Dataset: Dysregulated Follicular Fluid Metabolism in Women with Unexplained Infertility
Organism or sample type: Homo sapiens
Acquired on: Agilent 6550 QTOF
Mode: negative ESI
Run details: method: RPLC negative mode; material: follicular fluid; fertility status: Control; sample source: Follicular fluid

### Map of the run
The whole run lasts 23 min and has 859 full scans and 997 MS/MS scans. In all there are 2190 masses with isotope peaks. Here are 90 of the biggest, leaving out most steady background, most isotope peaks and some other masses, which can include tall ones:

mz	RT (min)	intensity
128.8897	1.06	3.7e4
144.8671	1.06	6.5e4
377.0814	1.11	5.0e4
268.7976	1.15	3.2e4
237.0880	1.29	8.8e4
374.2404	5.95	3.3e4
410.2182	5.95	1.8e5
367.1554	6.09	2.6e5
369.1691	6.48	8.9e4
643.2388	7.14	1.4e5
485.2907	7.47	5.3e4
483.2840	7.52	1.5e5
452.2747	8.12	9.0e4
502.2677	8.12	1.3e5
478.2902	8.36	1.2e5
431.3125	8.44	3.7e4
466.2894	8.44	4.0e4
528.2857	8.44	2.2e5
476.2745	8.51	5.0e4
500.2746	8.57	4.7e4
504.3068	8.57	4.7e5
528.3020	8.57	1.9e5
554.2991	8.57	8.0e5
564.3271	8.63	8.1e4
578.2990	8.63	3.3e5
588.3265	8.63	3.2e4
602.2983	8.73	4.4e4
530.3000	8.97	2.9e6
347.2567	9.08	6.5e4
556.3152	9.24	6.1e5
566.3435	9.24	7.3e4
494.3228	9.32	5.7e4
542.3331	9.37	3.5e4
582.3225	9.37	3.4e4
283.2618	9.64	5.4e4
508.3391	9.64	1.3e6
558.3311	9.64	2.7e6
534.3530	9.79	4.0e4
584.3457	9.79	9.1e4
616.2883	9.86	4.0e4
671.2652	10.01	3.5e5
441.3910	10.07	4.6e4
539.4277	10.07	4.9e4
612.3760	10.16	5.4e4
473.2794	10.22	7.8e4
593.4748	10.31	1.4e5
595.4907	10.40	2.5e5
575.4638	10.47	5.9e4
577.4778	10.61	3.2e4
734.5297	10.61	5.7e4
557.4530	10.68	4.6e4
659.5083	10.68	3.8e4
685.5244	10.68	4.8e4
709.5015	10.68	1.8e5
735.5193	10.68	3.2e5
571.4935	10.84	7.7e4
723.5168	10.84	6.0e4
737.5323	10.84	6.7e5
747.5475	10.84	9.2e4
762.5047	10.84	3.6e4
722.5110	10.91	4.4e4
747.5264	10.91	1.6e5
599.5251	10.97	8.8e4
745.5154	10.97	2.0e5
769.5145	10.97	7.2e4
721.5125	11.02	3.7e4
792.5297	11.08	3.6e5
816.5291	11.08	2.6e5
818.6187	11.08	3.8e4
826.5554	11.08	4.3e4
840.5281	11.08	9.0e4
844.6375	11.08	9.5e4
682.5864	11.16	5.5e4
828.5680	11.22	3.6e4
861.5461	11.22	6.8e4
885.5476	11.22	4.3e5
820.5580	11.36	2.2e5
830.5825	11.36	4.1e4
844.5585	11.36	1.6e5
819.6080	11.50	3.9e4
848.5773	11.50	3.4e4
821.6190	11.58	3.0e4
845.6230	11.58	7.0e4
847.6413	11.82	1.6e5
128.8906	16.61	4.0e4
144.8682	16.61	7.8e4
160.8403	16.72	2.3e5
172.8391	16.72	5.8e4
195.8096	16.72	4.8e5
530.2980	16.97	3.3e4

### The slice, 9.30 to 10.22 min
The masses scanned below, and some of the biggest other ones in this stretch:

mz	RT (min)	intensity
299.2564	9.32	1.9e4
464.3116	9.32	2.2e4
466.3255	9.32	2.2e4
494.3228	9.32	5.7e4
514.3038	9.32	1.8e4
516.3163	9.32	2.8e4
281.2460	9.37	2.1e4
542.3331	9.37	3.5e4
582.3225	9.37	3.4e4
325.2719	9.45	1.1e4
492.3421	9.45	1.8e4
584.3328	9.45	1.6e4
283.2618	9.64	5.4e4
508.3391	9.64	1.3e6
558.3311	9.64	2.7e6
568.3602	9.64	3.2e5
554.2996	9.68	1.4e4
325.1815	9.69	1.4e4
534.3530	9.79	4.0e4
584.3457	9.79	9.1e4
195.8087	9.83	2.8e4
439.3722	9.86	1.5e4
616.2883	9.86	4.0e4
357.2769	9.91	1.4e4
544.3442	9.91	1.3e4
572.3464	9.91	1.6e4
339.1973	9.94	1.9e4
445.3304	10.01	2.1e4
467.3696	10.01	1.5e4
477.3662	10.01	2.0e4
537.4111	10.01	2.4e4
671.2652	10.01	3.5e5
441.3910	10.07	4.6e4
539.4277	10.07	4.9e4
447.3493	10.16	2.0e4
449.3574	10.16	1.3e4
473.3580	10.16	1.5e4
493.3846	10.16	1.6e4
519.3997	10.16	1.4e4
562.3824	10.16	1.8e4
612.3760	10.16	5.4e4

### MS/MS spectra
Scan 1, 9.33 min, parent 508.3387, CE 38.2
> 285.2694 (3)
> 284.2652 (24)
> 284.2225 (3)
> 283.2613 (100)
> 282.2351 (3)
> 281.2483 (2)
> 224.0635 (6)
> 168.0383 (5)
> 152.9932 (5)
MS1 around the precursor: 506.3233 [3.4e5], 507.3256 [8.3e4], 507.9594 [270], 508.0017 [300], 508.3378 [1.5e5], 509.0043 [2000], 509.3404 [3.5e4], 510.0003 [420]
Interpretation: Best ion formula, uncertain: C25H51NO7P-. This ion alone may not settle the call. Estimated probability 0.83.
Fragment ions:
  283.2613: C18H35O2-

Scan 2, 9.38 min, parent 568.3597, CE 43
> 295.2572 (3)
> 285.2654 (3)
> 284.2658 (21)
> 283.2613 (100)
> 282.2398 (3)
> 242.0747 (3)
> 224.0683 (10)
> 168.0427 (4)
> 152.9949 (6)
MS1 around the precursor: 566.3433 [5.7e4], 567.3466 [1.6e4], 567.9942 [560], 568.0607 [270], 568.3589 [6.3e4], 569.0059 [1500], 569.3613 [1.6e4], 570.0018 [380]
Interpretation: Lipid LPC 18:0 (C26H54NO7P, [M+HCOO]-); chains and positions are not fixed. Estimated probability 0.93.
Fragment ions:
  152.9949: C3H6O5P-
  168.0427: C4H11NO4P-
  224.0683: C7H15NO5P-
  283.2613: C18H35O2-

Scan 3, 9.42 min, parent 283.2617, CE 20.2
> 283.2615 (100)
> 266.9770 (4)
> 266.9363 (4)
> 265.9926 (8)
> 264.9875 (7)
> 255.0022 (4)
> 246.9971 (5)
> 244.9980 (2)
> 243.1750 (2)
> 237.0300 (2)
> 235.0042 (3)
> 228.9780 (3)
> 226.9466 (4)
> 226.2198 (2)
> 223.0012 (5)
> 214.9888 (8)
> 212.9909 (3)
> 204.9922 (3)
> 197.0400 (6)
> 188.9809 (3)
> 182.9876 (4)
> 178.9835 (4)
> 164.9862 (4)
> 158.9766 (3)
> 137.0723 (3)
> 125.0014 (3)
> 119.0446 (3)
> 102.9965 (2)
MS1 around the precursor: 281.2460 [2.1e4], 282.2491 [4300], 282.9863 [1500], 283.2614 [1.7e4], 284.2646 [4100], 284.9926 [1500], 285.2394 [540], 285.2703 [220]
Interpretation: Appears at about the same time as scan 2, which has this ion among its fragments, so it may be a piece formed before the scan. Without that clue: Best ion formula, uncertain: C18H35O2-. Possibly formed in the source.

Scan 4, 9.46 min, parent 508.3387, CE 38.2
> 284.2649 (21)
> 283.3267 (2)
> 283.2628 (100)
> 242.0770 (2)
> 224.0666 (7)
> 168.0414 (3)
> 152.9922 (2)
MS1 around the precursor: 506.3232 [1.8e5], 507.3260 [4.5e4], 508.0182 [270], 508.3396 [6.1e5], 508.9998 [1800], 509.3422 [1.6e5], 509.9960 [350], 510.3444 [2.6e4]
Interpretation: Best ion formula, uncertain: C25H51NO7P-. This ion alone may not settle the call. Estimated probability 0.84.
Fragment ions:
  224.0666: C7H15NO5P-
  283.2628: C18H35O2-

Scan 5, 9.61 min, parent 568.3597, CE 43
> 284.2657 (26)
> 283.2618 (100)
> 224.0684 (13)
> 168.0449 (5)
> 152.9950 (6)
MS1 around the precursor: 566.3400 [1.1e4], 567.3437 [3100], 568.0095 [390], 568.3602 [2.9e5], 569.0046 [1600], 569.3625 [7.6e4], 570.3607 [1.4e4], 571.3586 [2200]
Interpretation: Lipid LPC 18:0 (C26H54NO7P, [M+HCOO]-); chains and positions are not fixed. Estimated probability 0.95.
Fragment ions:
  152.9950: C3H6O5P-
  168.0449: C11H6NO-
  224.0684: C7H15NO5P-
  283.2618: C18H35O2-

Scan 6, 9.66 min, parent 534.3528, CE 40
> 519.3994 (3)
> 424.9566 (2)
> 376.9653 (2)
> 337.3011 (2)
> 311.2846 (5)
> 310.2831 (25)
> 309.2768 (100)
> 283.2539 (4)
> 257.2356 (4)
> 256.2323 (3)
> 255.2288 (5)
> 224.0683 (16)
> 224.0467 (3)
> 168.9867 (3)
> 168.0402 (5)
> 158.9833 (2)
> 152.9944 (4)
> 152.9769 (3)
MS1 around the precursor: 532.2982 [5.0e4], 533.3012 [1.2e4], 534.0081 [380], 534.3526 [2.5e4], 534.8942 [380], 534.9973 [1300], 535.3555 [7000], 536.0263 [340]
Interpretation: Best ion formula, uncertain: C27H53NO7P-. This ion alone may not settle the call. Estimated probability 0.63.
Fragment ions:
  224.0683: C7H15NO5P-
  309.2768: C20H37O2-

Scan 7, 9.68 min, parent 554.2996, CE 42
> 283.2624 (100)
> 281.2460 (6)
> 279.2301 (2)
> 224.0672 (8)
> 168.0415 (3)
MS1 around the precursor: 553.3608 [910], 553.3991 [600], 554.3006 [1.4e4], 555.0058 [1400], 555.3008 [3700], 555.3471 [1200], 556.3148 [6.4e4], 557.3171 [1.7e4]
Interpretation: No confident formula. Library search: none.

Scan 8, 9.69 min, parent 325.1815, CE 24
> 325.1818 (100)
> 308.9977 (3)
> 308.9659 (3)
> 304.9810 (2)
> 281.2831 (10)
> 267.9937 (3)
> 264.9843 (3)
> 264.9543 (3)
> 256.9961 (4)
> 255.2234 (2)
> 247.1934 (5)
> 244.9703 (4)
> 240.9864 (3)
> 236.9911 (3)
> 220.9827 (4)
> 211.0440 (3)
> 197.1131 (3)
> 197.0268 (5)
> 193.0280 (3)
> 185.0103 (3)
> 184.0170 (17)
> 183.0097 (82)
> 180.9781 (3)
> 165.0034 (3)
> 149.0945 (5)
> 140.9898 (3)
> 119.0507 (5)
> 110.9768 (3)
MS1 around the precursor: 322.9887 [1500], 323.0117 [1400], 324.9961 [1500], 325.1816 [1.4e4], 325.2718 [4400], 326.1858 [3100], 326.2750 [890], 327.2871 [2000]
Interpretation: Tentatively Dodecylbenzenesulfonic acid, CCCCCCCCCCCCc1ccc(S(=O)(=O)O)cc1 or a related isomer (C18H30O3S, [M-H]-). Estimated probability 0.56. Class: Benzene and substituted derivatives.
Fragment ions:
  183.0097: C8H7O3S-
  197.0268: C9H9O3S-
  325.1818: C18H29O3S- (precursor)

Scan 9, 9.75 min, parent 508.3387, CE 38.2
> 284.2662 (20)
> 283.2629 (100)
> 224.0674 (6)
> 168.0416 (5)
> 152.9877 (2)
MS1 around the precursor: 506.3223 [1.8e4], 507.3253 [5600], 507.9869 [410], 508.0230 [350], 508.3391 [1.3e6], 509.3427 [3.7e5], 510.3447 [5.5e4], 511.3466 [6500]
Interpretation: Best ion formula, uncertain: C25H51NO7P-. This ion alone may not settle the call. Estimated probability 0.77.
Fragment ions:
  168.0416: C4H11NO4P-
  224.0674: C7H15NO5P-
  283.2629: C18H35O2-

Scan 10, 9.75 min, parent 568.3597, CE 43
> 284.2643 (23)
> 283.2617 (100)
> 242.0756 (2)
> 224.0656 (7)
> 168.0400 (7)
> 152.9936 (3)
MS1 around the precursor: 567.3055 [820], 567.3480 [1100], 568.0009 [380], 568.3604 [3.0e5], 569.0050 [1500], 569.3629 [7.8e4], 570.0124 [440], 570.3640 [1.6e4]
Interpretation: Lipid LPC 18:0 (C26H54NO7P, [M+HCOO]-); chains and positions are not fixed. Estimated probability 0.95.
Fragment ions:
  283.2617: C18H35O2-

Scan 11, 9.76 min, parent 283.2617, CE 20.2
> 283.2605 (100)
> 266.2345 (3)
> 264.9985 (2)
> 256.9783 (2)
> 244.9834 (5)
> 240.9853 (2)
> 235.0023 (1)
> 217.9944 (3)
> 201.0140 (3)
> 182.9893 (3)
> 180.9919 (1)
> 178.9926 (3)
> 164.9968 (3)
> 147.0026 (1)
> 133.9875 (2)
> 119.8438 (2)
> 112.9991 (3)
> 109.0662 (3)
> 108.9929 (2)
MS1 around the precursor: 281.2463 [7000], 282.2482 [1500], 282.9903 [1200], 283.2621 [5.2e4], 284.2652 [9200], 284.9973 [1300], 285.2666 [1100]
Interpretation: This mass peaks at the same time as that of scan 2, whose fragments include this mass, so it may be a piece formed before the scan. Going by this scan only: Ion formula C18H35O2-; adduct and structure open. Possibly formed in the source.

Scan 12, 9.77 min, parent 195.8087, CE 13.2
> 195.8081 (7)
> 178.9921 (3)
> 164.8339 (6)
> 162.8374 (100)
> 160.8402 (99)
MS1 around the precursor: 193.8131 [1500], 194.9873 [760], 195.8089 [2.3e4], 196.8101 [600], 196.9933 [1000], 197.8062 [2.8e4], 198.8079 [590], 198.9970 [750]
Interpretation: Likely inorganic or metal-containing ion. Estimated probability 0.80.

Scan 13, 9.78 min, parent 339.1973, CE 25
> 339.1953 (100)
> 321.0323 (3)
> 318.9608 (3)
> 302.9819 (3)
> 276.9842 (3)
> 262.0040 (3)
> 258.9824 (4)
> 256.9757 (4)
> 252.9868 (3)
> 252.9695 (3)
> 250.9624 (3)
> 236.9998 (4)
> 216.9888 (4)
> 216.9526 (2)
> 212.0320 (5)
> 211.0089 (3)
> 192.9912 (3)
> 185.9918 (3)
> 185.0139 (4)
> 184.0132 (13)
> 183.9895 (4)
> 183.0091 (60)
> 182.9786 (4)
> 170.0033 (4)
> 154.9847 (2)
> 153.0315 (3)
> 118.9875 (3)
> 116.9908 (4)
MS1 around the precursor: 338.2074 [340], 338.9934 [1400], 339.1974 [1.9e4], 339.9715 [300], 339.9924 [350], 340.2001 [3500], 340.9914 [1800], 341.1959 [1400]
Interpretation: Best ion formula, uncertain: C19H31O3S-. A better scan would help confirm this.

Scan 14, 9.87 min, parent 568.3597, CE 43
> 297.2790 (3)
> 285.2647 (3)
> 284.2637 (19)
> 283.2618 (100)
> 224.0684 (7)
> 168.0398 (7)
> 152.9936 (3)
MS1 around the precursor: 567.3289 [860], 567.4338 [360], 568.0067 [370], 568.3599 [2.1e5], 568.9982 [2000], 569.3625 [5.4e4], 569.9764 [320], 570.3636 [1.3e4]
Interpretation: Lipid LPC 18:0 (C26H54NO7P, [M+HCOO]-); chains and positions are not fixed. Estimated probability 0.94.
Fragment ions:
  224.0684: C7H15NO5P-
  283.2618: C18H35O2-

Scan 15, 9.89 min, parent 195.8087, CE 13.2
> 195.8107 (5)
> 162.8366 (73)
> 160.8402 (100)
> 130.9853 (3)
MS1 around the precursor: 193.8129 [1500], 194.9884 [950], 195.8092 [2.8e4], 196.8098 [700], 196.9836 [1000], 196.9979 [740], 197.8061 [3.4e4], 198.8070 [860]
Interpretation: Likely inorganic or metal-containing ion. Estimated probability 0.80.

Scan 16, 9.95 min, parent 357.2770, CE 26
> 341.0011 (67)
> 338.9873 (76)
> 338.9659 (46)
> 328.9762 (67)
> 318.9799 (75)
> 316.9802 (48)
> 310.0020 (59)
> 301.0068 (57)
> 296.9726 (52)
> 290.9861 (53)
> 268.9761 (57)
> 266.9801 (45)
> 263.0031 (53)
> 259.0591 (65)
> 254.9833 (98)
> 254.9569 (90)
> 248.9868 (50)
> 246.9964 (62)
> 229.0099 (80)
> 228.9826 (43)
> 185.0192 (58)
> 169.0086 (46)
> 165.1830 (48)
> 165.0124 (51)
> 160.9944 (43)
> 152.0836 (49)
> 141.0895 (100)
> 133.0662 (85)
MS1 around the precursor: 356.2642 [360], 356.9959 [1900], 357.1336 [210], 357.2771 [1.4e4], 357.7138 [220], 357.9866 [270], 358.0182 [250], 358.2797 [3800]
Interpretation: Best ion formula, uncertain: C24H37O2-. Some main peaks are unassigned, so the spectrum may be mixed.

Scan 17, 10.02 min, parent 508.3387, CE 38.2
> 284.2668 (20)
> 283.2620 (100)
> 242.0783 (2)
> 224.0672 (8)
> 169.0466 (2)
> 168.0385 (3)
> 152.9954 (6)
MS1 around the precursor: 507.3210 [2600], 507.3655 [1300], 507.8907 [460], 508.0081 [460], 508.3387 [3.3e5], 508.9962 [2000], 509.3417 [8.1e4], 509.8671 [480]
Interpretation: Likely formula C25H52NO7P ([M-H]-, ion C25H51NO7P-). A better scan would help confirm this. Estimated probability 0.91.
Chance of each structure for C25H52NO7P [M-H]-:
  0.43 CCCCCCCCCCCCCCCCCC(=O)OCC(O)COP(=O)(O)OCCN(C)C
  0.57 other
Fragment ions:
  152.9954: C3H6O5P-
  224.0672: C7H15NO5P-
  283.2620: C18H35O2-

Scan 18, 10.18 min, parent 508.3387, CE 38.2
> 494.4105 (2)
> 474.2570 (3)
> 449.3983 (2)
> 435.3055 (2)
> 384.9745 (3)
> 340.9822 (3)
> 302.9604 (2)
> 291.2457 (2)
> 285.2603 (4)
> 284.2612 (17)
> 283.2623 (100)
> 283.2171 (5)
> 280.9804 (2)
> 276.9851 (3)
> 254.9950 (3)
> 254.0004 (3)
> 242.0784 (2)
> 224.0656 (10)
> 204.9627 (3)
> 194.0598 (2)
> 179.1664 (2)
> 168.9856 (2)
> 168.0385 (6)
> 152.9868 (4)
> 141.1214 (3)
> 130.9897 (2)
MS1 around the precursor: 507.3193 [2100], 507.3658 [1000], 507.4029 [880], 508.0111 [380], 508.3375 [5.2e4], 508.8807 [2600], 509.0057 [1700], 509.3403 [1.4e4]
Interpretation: Likely formula C25H52NO7P ([M-H]-, ion C25H51NO7P-). Estimated probability 0.89. Class: Glycerophospholipids. A better scan would help confirm this.
Chance of each structure for C25H52NO7P [M-H]-:
  0.38 CCCCCCCCCCCCCCCCCC(=O)OCC(O)COP(=O)(O)OCCN(C)C
  0.62 other
Fragment ions:
  283.2623: C18H35O2-

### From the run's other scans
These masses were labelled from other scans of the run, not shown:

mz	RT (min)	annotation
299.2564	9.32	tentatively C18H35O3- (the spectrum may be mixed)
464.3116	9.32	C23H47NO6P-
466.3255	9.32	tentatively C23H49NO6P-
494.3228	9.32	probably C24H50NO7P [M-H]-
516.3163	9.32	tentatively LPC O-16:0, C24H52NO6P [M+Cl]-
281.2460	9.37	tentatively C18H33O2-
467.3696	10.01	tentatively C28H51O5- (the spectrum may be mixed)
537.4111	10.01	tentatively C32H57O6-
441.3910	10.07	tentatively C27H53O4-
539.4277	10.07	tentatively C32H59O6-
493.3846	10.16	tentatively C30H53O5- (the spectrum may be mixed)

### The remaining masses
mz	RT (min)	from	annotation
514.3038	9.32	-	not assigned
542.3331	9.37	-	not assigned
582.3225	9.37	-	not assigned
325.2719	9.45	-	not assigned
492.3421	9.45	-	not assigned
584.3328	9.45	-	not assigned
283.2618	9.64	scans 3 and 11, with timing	C18H35O2-, probably an in-source fragment of the molecule that gives 568.3602 (LPC 18:0)
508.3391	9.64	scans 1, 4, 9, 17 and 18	probably C25H52NO7P [M-H]-
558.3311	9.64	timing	probably [M+Cl]- of the molecule that gives 568.3602 (LPC 18:0)
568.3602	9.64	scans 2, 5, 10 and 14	LPC 18:0, C26H54NO7P [M+HCOO]-
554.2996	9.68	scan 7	not assigned
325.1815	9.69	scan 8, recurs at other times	tentatively Dodecylbenzenesulfonic acid or an isomer, C18H30O3S [M-H]-, usually a lab contaminant (perhaps background, or a peak's tail)
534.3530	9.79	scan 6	tentatively C27H53NO7P-
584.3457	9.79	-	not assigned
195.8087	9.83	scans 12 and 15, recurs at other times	probably an inorganic or metal-containing ion (perhaps background, or a peak's tail)
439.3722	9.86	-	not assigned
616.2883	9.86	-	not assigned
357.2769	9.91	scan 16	tentatively C24H37O2- (the spectrum may be mixed)
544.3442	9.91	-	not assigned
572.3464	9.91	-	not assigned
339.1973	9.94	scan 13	tentatively C19H31O3S-
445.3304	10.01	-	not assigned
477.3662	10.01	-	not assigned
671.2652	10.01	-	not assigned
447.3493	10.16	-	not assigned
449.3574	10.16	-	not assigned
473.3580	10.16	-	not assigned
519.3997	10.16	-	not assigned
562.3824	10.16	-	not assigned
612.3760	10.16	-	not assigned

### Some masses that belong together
- At 9.64 min, 3 masses probably come from one molecule, LPC 18:0 (C26H54NO7P): 568.3602 [M+HCOO]-, 558.3311 [M+Cl]- and 283.2618 fragment.